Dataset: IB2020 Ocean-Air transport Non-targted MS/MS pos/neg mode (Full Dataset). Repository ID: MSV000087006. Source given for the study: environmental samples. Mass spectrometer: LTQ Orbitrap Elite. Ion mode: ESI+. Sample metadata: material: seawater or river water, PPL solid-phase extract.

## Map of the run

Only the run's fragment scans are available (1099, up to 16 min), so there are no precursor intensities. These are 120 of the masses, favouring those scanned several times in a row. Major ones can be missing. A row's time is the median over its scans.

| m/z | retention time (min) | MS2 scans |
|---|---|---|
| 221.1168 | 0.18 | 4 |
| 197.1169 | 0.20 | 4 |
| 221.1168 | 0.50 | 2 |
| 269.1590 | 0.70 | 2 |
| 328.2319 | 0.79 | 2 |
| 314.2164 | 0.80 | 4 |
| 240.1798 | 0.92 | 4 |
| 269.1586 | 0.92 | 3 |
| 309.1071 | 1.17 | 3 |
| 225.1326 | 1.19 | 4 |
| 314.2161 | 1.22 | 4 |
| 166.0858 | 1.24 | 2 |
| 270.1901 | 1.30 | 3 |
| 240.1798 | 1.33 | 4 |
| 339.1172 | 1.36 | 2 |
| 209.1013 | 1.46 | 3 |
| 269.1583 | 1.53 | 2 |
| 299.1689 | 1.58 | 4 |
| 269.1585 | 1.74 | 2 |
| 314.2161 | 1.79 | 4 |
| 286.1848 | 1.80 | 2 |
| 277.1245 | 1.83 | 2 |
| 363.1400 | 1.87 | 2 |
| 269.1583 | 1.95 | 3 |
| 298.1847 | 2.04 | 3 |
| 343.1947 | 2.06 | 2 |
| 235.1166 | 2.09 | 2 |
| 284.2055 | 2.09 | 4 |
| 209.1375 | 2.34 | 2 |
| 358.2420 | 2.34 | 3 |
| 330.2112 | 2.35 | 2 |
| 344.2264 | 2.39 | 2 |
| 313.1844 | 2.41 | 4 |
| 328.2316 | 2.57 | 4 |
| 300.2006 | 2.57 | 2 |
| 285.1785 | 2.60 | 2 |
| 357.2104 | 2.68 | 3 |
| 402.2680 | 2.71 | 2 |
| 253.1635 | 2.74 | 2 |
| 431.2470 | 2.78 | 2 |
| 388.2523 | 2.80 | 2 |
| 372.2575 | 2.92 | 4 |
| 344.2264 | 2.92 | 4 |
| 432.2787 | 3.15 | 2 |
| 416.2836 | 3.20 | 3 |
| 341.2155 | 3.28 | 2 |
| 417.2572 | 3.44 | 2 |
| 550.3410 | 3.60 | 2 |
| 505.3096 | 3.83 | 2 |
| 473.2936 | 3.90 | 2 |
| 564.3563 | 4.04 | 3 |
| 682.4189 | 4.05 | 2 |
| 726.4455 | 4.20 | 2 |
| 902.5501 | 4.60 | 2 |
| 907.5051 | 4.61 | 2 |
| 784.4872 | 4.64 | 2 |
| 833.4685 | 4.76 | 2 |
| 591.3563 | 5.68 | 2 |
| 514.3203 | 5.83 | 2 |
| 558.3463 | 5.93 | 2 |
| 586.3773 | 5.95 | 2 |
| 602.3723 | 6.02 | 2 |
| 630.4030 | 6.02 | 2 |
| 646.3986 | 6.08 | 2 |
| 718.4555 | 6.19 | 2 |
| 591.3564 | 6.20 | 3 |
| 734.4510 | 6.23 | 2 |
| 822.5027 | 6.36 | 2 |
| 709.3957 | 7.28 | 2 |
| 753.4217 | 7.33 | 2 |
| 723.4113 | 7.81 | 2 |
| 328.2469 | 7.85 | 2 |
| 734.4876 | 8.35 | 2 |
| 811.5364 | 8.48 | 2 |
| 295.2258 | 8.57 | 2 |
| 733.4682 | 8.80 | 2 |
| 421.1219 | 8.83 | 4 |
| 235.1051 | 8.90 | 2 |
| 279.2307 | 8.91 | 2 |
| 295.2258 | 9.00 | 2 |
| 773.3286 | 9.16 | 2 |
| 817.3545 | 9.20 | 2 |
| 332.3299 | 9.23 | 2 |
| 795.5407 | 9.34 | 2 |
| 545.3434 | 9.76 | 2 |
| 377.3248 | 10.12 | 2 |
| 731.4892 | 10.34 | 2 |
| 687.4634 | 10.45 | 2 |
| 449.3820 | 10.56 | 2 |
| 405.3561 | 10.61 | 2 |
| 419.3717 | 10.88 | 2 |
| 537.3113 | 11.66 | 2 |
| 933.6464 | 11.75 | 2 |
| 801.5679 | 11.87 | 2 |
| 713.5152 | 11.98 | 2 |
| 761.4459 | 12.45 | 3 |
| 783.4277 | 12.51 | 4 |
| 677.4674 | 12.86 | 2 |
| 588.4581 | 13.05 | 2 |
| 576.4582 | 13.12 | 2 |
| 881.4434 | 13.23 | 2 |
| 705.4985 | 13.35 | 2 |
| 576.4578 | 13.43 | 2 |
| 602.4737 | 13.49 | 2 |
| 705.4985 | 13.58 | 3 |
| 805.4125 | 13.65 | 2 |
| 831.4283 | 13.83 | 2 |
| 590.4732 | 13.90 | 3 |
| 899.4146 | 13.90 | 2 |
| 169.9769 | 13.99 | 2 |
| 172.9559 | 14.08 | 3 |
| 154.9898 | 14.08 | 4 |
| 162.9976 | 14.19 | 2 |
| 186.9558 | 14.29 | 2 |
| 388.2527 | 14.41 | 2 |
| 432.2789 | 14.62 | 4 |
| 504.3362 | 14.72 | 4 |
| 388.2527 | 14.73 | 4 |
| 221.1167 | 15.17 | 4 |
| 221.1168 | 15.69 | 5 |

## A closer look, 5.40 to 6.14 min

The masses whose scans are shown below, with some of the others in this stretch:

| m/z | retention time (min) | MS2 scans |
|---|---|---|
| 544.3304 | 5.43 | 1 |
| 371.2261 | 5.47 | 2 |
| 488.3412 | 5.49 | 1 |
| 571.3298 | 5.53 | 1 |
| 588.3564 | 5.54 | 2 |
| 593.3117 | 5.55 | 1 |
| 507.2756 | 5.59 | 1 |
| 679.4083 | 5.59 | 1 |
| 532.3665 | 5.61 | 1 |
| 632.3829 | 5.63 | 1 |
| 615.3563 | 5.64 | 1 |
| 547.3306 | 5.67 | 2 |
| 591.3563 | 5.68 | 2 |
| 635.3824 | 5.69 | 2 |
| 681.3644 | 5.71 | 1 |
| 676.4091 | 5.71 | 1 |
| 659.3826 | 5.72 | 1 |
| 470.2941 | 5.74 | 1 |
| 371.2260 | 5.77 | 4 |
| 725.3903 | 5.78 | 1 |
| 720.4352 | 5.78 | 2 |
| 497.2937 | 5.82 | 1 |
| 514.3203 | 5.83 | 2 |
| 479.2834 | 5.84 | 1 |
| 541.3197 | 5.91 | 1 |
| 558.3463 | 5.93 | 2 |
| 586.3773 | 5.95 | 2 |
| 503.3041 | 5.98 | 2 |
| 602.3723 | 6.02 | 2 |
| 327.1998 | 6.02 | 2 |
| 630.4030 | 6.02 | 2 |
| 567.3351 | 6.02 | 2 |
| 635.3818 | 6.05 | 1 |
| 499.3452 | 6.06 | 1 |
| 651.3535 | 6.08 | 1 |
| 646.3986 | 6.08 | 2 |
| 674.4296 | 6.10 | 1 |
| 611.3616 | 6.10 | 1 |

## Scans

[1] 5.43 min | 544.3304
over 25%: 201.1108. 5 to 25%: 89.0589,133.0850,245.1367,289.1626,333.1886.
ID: Tentatively O=C(CCCCCCC(=O)OCCOCCOCCOCCO)OCCOCCOCCOCCO (C24H46O12, [M+NH4]+). Likely class: Fatty Acyls.
Peaks:
- 289.1626 C14H25O6+
- 245.1367 C12H21O5+
- 201.1108 C10H17O4+
- 133.0850 C6H13O3+
- 89.0589 C4H9O2+
Chance of each structure for C24H46O12 [M+NH4]+:
- O=C(CCCCCCC(=O)OCCOCCOCCOCCO)OCCOCCOCCOCCO 61%
- not listed 39%

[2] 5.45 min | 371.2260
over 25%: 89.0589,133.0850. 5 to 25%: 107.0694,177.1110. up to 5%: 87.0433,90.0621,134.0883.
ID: Tentatively Octaethylene glycol, OCCOCCOCCOCCOCCOCCOCCOCCO (C16H34O9, [M+H]+). Likely class: Organooxygen compounds.
Peaks:
- 133.0850 C6H13O3+
- 107.0694 C4H11O3+
- 89.0589 C4H9O2+
Chance of each structure for C16H34O9 [M+H]+:
- Octaethylene glycol, OCCOCCOCCOCCOCCOCCOCCOCCO 57%
- not listed 43%

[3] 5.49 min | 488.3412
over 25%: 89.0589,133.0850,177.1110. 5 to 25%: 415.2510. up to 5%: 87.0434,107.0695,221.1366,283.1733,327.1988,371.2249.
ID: Likely formula C22H46O10 ([M+NH4]+, ion C22H50NO10+).
Peaks:
- 415.2510 C18H39O10+ loss of C4H11N
- 371.2249 C16H35O9+ loss of C6H15NO
- 221.1366 C10H21O5+
- 133.0850 C6H13O3+
- 107.0695 C4H11O3+
- 89.0589 C4H9O2+
Chance of each structure for C22H46O10 [M+NH4]+:
- CCCCC(O)COCCOCCOCCOCCOCCOCCOCCOCCO 17%
- CC(C)CC(O)COCCOCCOCCOCCOCCOCCOCCOCCO 4%
- CCC(C)C(O)COCCOCCOCCOCCOCCOCCOCCOCCO 4%
- CCCCOCCOCCOCCOCCOCCOCCOCCOCCOCCO 4%
- not listed 71%

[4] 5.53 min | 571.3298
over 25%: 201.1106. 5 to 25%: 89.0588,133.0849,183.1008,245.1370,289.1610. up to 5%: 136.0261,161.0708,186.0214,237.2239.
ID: Ion formula probably C26H51O13+. Likely class: Organooxygen compounds.
Peaks:
- 245.1370 C12H21O5+
- 201.1106 C10H17O4+
- 183.1008 C10H15O3+
- 133.0849 C6H13O3+
- 89.0588 C4H9O2+

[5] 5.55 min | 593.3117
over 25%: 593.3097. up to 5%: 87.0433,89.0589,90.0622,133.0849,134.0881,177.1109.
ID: Likely formula C26H50O13 ([M+Na]+, ion C26H50NaO13+). Another ion of the same compound would help confirm this.
Peaks:
- 593.3097 precursor
- 133.0849 C6H13O3+
- 89.0589 C4H9O2+
- 87.0433 C4H7O2+

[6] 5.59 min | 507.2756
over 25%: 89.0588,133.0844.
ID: Likely formula C22H44O11 ([M+Na]+, ion C22H44NaO11+). Another ion of the same compound would help confirm this.
Peaks:
- 133.0844 C6H13O3+
- 89.0588 C4H9O2+

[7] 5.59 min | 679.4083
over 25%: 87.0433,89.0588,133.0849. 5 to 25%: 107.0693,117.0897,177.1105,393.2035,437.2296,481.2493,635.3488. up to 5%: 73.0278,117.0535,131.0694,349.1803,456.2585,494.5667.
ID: [M+H]+ of C30H62O16, probably HO-PEG15-OH, OCCOCCOCCOCCOCCOCCOCCOCCOCCOCCOCCOCCOCCOCCOCCO. Likely class: Organooxygen compounds.
Peaks:
- 133.0849 C6H13O3+ (*CCOCCOCCO)
- 131.0694 C6H11O3+
- 117.0897 C6H13O2+
- 117.0535 C5H9O3+
- 107.0693 C4H11O3+ (*OCCOCCO)
- 89.0588 C4H9O2+ (*CCOCCO)
- 87.0433 C4H7O2+
Chance of each structure for C30H62O16 [M+H]+:
- HO-PEG15-OH, OCCOCCOCCOCCOCCOCCOCCOCCOCCOCCOCCOCCOCCOCCOCCO 84%
- not listed 16%

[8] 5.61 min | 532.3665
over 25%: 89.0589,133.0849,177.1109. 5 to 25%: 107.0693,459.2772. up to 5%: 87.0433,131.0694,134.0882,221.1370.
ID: Likely formula C24H50O11 ([M+NH4]+, ion C24H54NO11+). Likely class: Organooxygen compounds.
Peaks:
- 459.2772 C20H43O11+ loss of C4H11N
- 221.1370 C10H21O5+
- 133.0849 C6H13O3+
- 107.0693 C4H11O3+
- 89.0589 C4H9O2+
- 87.0433 C4H7O2+
Chance of each structure for C24H50O11 [M+NH4]+:
- CC(CO)OCC(C)OCC(C)OCC(C)OCCOCCOCCOCCOCCOCCO (in silico) 8%
- CCCCOCCOCCOCCOCCOCCOCCOCCOCCOCCOCCO 8%
- CCC(C)OCCOCCOCCOCCOCCOCCOCCOCCOCCOCCO 4%
- not listed 80%

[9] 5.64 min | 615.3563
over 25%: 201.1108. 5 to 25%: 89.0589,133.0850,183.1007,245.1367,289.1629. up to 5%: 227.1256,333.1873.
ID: Likely formula C28H54O14 ([M+H]+, ion C28H55O14+).
Peaks:
- 289.1629 C14H25O6+
- 245.1367 C12H21O5+
- 201.1108 C10H17O4+
- 183.1007 C10H15O3+
- 133.0850 C6H13O3+
- 89.0589 C4H9O2+
Chance of each structure for C28H54O14 [M+H]+:
- O=C(CCCCCCC(=O)OCCOCCOCCOCCOCCO)OCCOCCOCCOCCOCCO (in silico) 9%
- O=C(O)CCCCCCC(=O)OCCOCCOCCOCCOCCOCCOCCOCCOCCOCCO (in silico) 4%
- O=C(CCCCCCC(=O)OCCOCCOCCOCCOCCOCCO)OCCOCCOCCOCCO (in silico) 3%
- not listed 84%

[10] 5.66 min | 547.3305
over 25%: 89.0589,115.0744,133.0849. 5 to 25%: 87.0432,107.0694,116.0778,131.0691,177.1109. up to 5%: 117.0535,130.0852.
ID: [M+H]+ of C24H50O13, probably dodecaethylene glycol, OCCOCCOCCOCCOCCOCCOCCOCCOCCOCCOCCOCCO. Likely class: Organooxygen compounds.
Peaks:
- 133.0849 C6H13O3+ (*CCOCCOCCO)
- 131.0691 C6H11O3+
- 115.0744 C6H11O2+
- 107.0694 C4H11O3+ (*OCCOCCO)
- 89.0589 C4H9O2+ (*CCOCCO)
- 87.0432 C4H7O2+
Chance of each structure for C24H50O13 [M+H]+:
- dodecaethylene glycol, OCCOCCOCCOCCOCCOCCOCCOCCOCCOCCOCCOCCO 82%
- not listed 18%

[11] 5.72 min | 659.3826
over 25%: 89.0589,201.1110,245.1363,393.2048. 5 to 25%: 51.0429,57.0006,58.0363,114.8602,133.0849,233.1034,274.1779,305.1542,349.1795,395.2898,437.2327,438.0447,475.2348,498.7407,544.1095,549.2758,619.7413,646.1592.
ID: Likely formula C30H58O15 ([M+H]+, ion C30H59O15+). A better scan would help confirm this.
Peaks:
- 475.2348 C19H39O13+ loss of C11H20O2
- 245.1363 C12H21O5+
- 201.1110 C10H17O4+
- 133.0849 C6H13O3+
- 89.0589 C4H9O2+
Chance of each structure for C30H58O15 [M+H]+:
- O=C(O)CCCCCCC(=O)OCCOCCOCCOCCOCCOCCOCCOCCOCCOCCOCCO (in silico) 6%
- O=C(CCCCCCC(=O)OCCOCCOCCOCCOCCOCCO)OCCOCCOCCOCCOCCO (in silico) 4%
- not listed 90%

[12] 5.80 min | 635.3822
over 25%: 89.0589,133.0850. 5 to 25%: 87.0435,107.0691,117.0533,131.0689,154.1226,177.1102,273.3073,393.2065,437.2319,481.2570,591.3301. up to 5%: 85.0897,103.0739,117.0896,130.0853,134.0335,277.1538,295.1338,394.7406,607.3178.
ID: Likely HO-PEG14-OH, OCCOCCOCCOCCOCCOCCOCCOCCOCCOCCOCCOCCOCCOCCO or a close isomer (C28H58O15, [M+H]+). Likely class: Organooxygen compounds.
Peaks:
- 133.0850 C6H13O3+
- 131.0689 C6H11O3+
- 117.0896 C6H13O2+
- 117.0533 C5H9O3+
- 107.0691 C4H11O3+
- 103.0739 C5H11O2+
- 89.0589 C4H9O2+
- 87.0435 C4H7O2+
Chance of each structure for C28H58O15 [M+H]+:
- HO-PEG14-OH, OCCOCCOCCOCCOCCOCCOCCOCCOCCOCCOCCOCCOCCOCCO 39%
- not listed 61%

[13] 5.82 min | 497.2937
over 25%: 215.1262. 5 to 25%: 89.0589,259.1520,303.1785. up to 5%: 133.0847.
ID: Likely formula C23H44O11 ([M+H]+, ion C23H45O11+).
Peaks:
- 303.1785 C15H27O6+ loss of C8H18O5
- 259.1520 C13H23O5+
- 215.1262 C11H19O4+
- 89.0589 C4H9O2+
Chance of each structure for C23H44O11 [M+H]+:
- O=C(CCCCCCCC(=O)OCCOCCOCCOCCO)OCCOCCOCCO (in silico) 8%
- O=C(O)CCCCCCCC(=O)OCCOCCOCCOCCOCCOCCOCCO (in silico) 5%
- not listed 87%

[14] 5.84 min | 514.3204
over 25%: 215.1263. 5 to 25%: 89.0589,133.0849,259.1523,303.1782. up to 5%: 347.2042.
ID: Appears at about the same time as scan 13, and the two masses fit one molecule, C23H44O11, as [M+H]+ there and [M+NH4]+ here. The ion is then C23H48NO11+.
Peaks:
- 259.1523 C13H23O5+
- 215.1263 C11H19O4+
- 133.0849 C6H13O3+
- 89.0589 C4H9O2+
Chance of each structure for C23H44O11 [M+NH4]+:
- O=C(O)CCCCCCCC(=O)OCCOCCOCCOCCOCCOCCOCCO (in silico) 15%
- O=C(CCCCCCCC(=O)OCCOCCOCCOCCO)OCCOCCOCCO (in silico) 7%
- not listed 78%

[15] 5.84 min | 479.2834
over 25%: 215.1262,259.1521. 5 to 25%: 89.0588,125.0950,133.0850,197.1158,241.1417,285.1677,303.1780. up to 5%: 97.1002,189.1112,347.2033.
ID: Elutes with scan 13, and the two masses fit one molecule, C23H44O11, as [M+H]+ there and [M+H-H2O]+ here. So this ion is probably C23H43O10+.
Peaks:
- 303.1780 C15H27O6+ loss of C8H16O4
- 285.1677 C15H25O5+ loss of C8H18O5
- 259.1521 C13H23O5+
- 241.1417 C13H21O4+
- 215.1262 C11H19O4+
- 197.1158 C11H17O3+
- 133.0850 C6H13O3+
- 125.0950 C8H13O+
- 89.0588 C4H9O2+
Chance of each structure for C23H42O10 [M+H]+:
- O=C1CCCCCCCC(=O)OCCOCCOCCOCCOCCOCCOCCO1 (in silico) 22%
- not listed 78%

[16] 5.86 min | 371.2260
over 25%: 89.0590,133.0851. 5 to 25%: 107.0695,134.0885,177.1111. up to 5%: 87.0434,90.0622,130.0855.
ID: Tentatively Octaethylene glycol, OCCOCCOCCOCCOCCOCCOCCOCCO (C16H34O9, [M+H]+). Likely class: Organooxygen compounds.
Peaks:
- 133.0851 C6H13O3+
- 107.0695 C4H11O3+
- 89.0590 C4H9O2+
- 87.0434 C4H7O2+
Chance of each structure for C16H34O9 [M+H]+:
- Octaethylene glycol, OCCOCCOCCOCCOCCOCCOCCOCCO 57%
- not listed 43%

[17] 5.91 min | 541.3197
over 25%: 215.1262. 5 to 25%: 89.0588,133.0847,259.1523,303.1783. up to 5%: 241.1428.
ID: Likely formula C25H48O12 ([M+H]+, ion C25H49O12+).
Peaks:
- 303.1783 C15H27O6+
- 259.1523 C13H23O5+
- 215.1262 C11H19O4+
- 133.0847 C6H13O3+
- 89.0588 C4H9O2+
Chance of each structure for C25H48O12 [M+H]+:
- O=C(CCCCCCCC(=O)OCCOCCOCCOCCO)OCCOCCOCCOCCO (in silico) 9%
- O=C(O)CCCCCCCC(=O)OCCOCCOCCOCCOCCOCCOCCOCCO (in silico) 7%
- not listed 84%

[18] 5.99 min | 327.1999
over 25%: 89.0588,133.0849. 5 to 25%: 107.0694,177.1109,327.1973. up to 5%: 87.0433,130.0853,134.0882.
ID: Likely heptaethylene glycol, OCCOCCOCCOCCOCCOCCOCCO or a close isomer (C14H30O8, [M+H]+).
Peaks:
- 327.1973 precursor
- 133.0849 C6H13O3+ loss of C8H18O5
- 107.0694 C4H11O3+
- 89.0588 C4H9O2+
Chance of each structure for C14H30O8 [M+H]+:
- heptaethylene glycol, OCCOCCOCCOCCOCCOCCOCCO 43%
- not listed 57%

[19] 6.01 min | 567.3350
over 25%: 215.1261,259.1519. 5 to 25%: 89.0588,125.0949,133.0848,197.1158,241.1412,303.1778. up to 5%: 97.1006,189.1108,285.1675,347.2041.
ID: Likely formula C27H50O12 ([M+H]+, ion C27H51O12+).
Peaks:
- 303.1778 C15H27O6+
- 285.1675 C15H25O5+
- 259.1519 C13H23O5+
- 241.1412 C13H21O4+
- 215.1261 C11H19O4+
- 197.1158 C11H17O3+
- 133.0848 C6H13O3+
- 125.0949 C8H13O+
- 89.0588 C4H9O2+

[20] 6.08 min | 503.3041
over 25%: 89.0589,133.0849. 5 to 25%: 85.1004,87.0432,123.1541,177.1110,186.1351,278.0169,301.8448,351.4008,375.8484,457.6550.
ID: Likely undecaethylene glycol, OCCOCCOCCOCCOCCOCCOCCOCCOCCOCCOCCO or a close isomer (C22H46O12, [M+H]+). Likely class: Organooxygen compounds.
Peaks:
- 133.0849 C6H13O3+
- 89.0589 C4H9O2+
- 87.0432 C4H7O2+
- 85.1004 C6H13+
Chance of each structure for C22H46O12 [M+H]+:
- undecaethylene glycol, OCCOCCOCCOCCOCCOCCOCCOCCOCCOCCOCCO 42%
- not listed 58%

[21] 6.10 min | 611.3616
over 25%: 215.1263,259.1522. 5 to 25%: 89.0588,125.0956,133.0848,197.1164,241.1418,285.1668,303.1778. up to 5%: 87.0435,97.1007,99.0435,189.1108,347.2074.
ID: Ion formula probably C29H55O13+.
Peaks:
- 303.1778 C15H27O6+
- 285.1668 C15H25O5+
- 259.1522 C13H23O5+
- 241.1418 C13H21O4+
- 215.1263 C11H19O4+
- 197.1164 C11H17O3+
- 133.0848 C6H13O3+
- 125.0956 C8H13O+
- 99.0435 C5H7O2+
- 97.1007 C7H13+
- 89.0588 C4H9O2+

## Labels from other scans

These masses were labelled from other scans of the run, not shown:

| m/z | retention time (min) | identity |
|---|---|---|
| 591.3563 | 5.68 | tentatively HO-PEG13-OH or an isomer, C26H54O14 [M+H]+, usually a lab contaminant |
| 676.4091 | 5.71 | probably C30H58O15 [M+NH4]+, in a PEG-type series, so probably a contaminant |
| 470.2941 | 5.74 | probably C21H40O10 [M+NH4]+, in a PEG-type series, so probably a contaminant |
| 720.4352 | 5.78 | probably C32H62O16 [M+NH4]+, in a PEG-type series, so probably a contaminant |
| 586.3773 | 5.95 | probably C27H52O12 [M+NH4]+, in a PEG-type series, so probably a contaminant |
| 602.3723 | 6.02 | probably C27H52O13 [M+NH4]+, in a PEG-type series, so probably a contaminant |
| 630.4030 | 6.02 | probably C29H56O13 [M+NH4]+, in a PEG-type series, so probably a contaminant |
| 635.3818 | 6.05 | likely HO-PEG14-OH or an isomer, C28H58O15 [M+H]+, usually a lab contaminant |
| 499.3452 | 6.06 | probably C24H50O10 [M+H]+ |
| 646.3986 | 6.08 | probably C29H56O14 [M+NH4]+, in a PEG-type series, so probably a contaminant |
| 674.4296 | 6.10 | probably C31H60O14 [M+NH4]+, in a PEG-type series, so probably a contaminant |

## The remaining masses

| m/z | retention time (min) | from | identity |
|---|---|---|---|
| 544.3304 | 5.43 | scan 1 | tentatively O=C(CCCCCCC(=O)OCCOCCOCCOCCO)OCCOCCOCCOCCO, C24H46O12 [M+NH4]+, usually a lab contaminant |
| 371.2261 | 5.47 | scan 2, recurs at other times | tentatively Octaethylene glycol, C16H34O9 [M+H]+, usually a lab contaminant (perhaps background, or a peak's tail) |
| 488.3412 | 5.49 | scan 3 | probably C22H46O10 [M+NH4]+ |
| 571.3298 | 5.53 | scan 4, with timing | probably [M+H]+ of the molecule that gives 593.3117 (C26H50O13) |
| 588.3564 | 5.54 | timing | probably [M+NH4]+ of the molecule that gives 593.3117 (C26H50O13) |
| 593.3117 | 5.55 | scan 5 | probably C26H50O13 [M+Na]+ |
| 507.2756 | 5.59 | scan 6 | probably C22H44O11 [M+Na]+ |
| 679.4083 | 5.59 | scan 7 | likely HO-PEG15-OH, C30H62O16 [M+H]+, usually a lab contaminant |
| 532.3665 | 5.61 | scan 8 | probably C24H50O11 [M+NH4]+ |
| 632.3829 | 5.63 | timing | probably [M+NH4]+ of the molecule that gives 615.3563 (C28H54O14) |
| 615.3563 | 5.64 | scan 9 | probably C28H54O14 [M+H]+ |
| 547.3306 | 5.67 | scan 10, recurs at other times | likely dodecaethylene glycol, C24H50O13 [M+H]+, usually a lab contaminant (perhaps background, or a peak's tail) |
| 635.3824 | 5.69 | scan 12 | likely HO-PEG14-OH or an isomer, C28H58O15 [M+H]+, usually a lab contaminant |
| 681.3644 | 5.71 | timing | probably [M+Na]+ of the molecule that gives 659.3826 (C30H58O15) |
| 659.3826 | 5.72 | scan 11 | probably C30H58O15 [M+H]+ |
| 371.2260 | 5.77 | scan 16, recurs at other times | tentatively Octaethylene glycol, C16H34O9 [M+H]+, usually a lab contaminant (perhaps background, or a peak's tail) |
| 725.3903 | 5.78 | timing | probably [M+Na]+ of the molecule that gives 720.4352 (C32H62O16), in a PEG-type series, so probably a contaminant |
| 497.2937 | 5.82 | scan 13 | probably C23H44O11 [M+H]+ |
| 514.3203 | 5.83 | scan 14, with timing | probably [M+NH4]+ of the molecule that gives 497.2937 (C23H44O11) |
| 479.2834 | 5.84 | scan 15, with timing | probably [M+H-H2O]+ of the molecule that gives 497.2937 (C23H44O11) |
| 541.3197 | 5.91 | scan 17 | probably C25H48O12 [M+H]+ |
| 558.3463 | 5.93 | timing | probably [M+NH4]+ of the molecule that gives 541.3197 (C25H48O12) |
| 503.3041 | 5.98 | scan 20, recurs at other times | likely undecaethylene glycol or an isomer, C22H46O12 [M+H]+, usually a lab contaminant (perhaps background, or a peak's tail) |
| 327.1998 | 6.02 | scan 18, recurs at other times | likely heptaethylene glycol or an isomer, C14H30O8 [M+H]+, usually a lab contaminant (perhaps background, or a peak's tail) |
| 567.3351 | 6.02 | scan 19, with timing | probably [M+H-H2O]+ of the molecule that gives 602.3723 (C27H52O13), in a PEG-type series, so probably a contaminant |
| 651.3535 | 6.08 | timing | probably [M+Na]+ of the molecule that gives 646.3986 (C29H56O14), in a PEG-type series, so probably a contaminant |
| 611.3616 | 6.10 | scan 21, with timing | probably [M+H-H2O]+ of the molecule that gives 646.3986 (C29H56O14), in a PEG-type series, so probably a contaminant |

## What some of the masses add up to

- At 5.55 min, 3 masses probably come from one molecule, C26H50O13: 593.3117 [M+Na]+, 571.3298 [M+H]+ and 588.3564 [M+NH4]+.
- At 5.64 min, 2 masses probably come from one molecule, C28H54O14: 615.3563 [M+H]+ and 632.3829 [M+NH4]+.
- At 5.72 min, 2 masses probably come from one molecule, C30H58O15: 659.3826 [M+H]+ and 681.3644 [M+Na]+.
- At 5.78 min, 2 masses probably come from one molecule, C32H62O16, in a PEG-type series, so probably a contaminant: 720.4352 [M+NH4]+ and 725.3903 [M+Na]+.
- At 5.82 min, 3 masses probably come from one molecule, C23H44O11: 497.2937 [M+H]+, 514.3203 [M+NH4]+ and 479.2834 [M+H-H2O]+.
- At 5.91 min, 2 masses probably come from one molecule, C25H48O12: 541.3197 [M+H]+ and 558.3463 [M+NH4]+.
- At 6.02 min, 2 masses probably come from one molecule, C27H52O13, in a PEG-type series, so probably a contaminant: 602.3723 [M+NH4]+ and 567.3351 [M+H-H2O]+.
- At 6.08 min, 3 masses probably come from one molecule, C29H56O14, in a PEG-type series, so probably a contaminant: 646.3986 [M+NH4]+, 651.3535 [M+Na]+ and 611.3616 [M+H-H2O]+.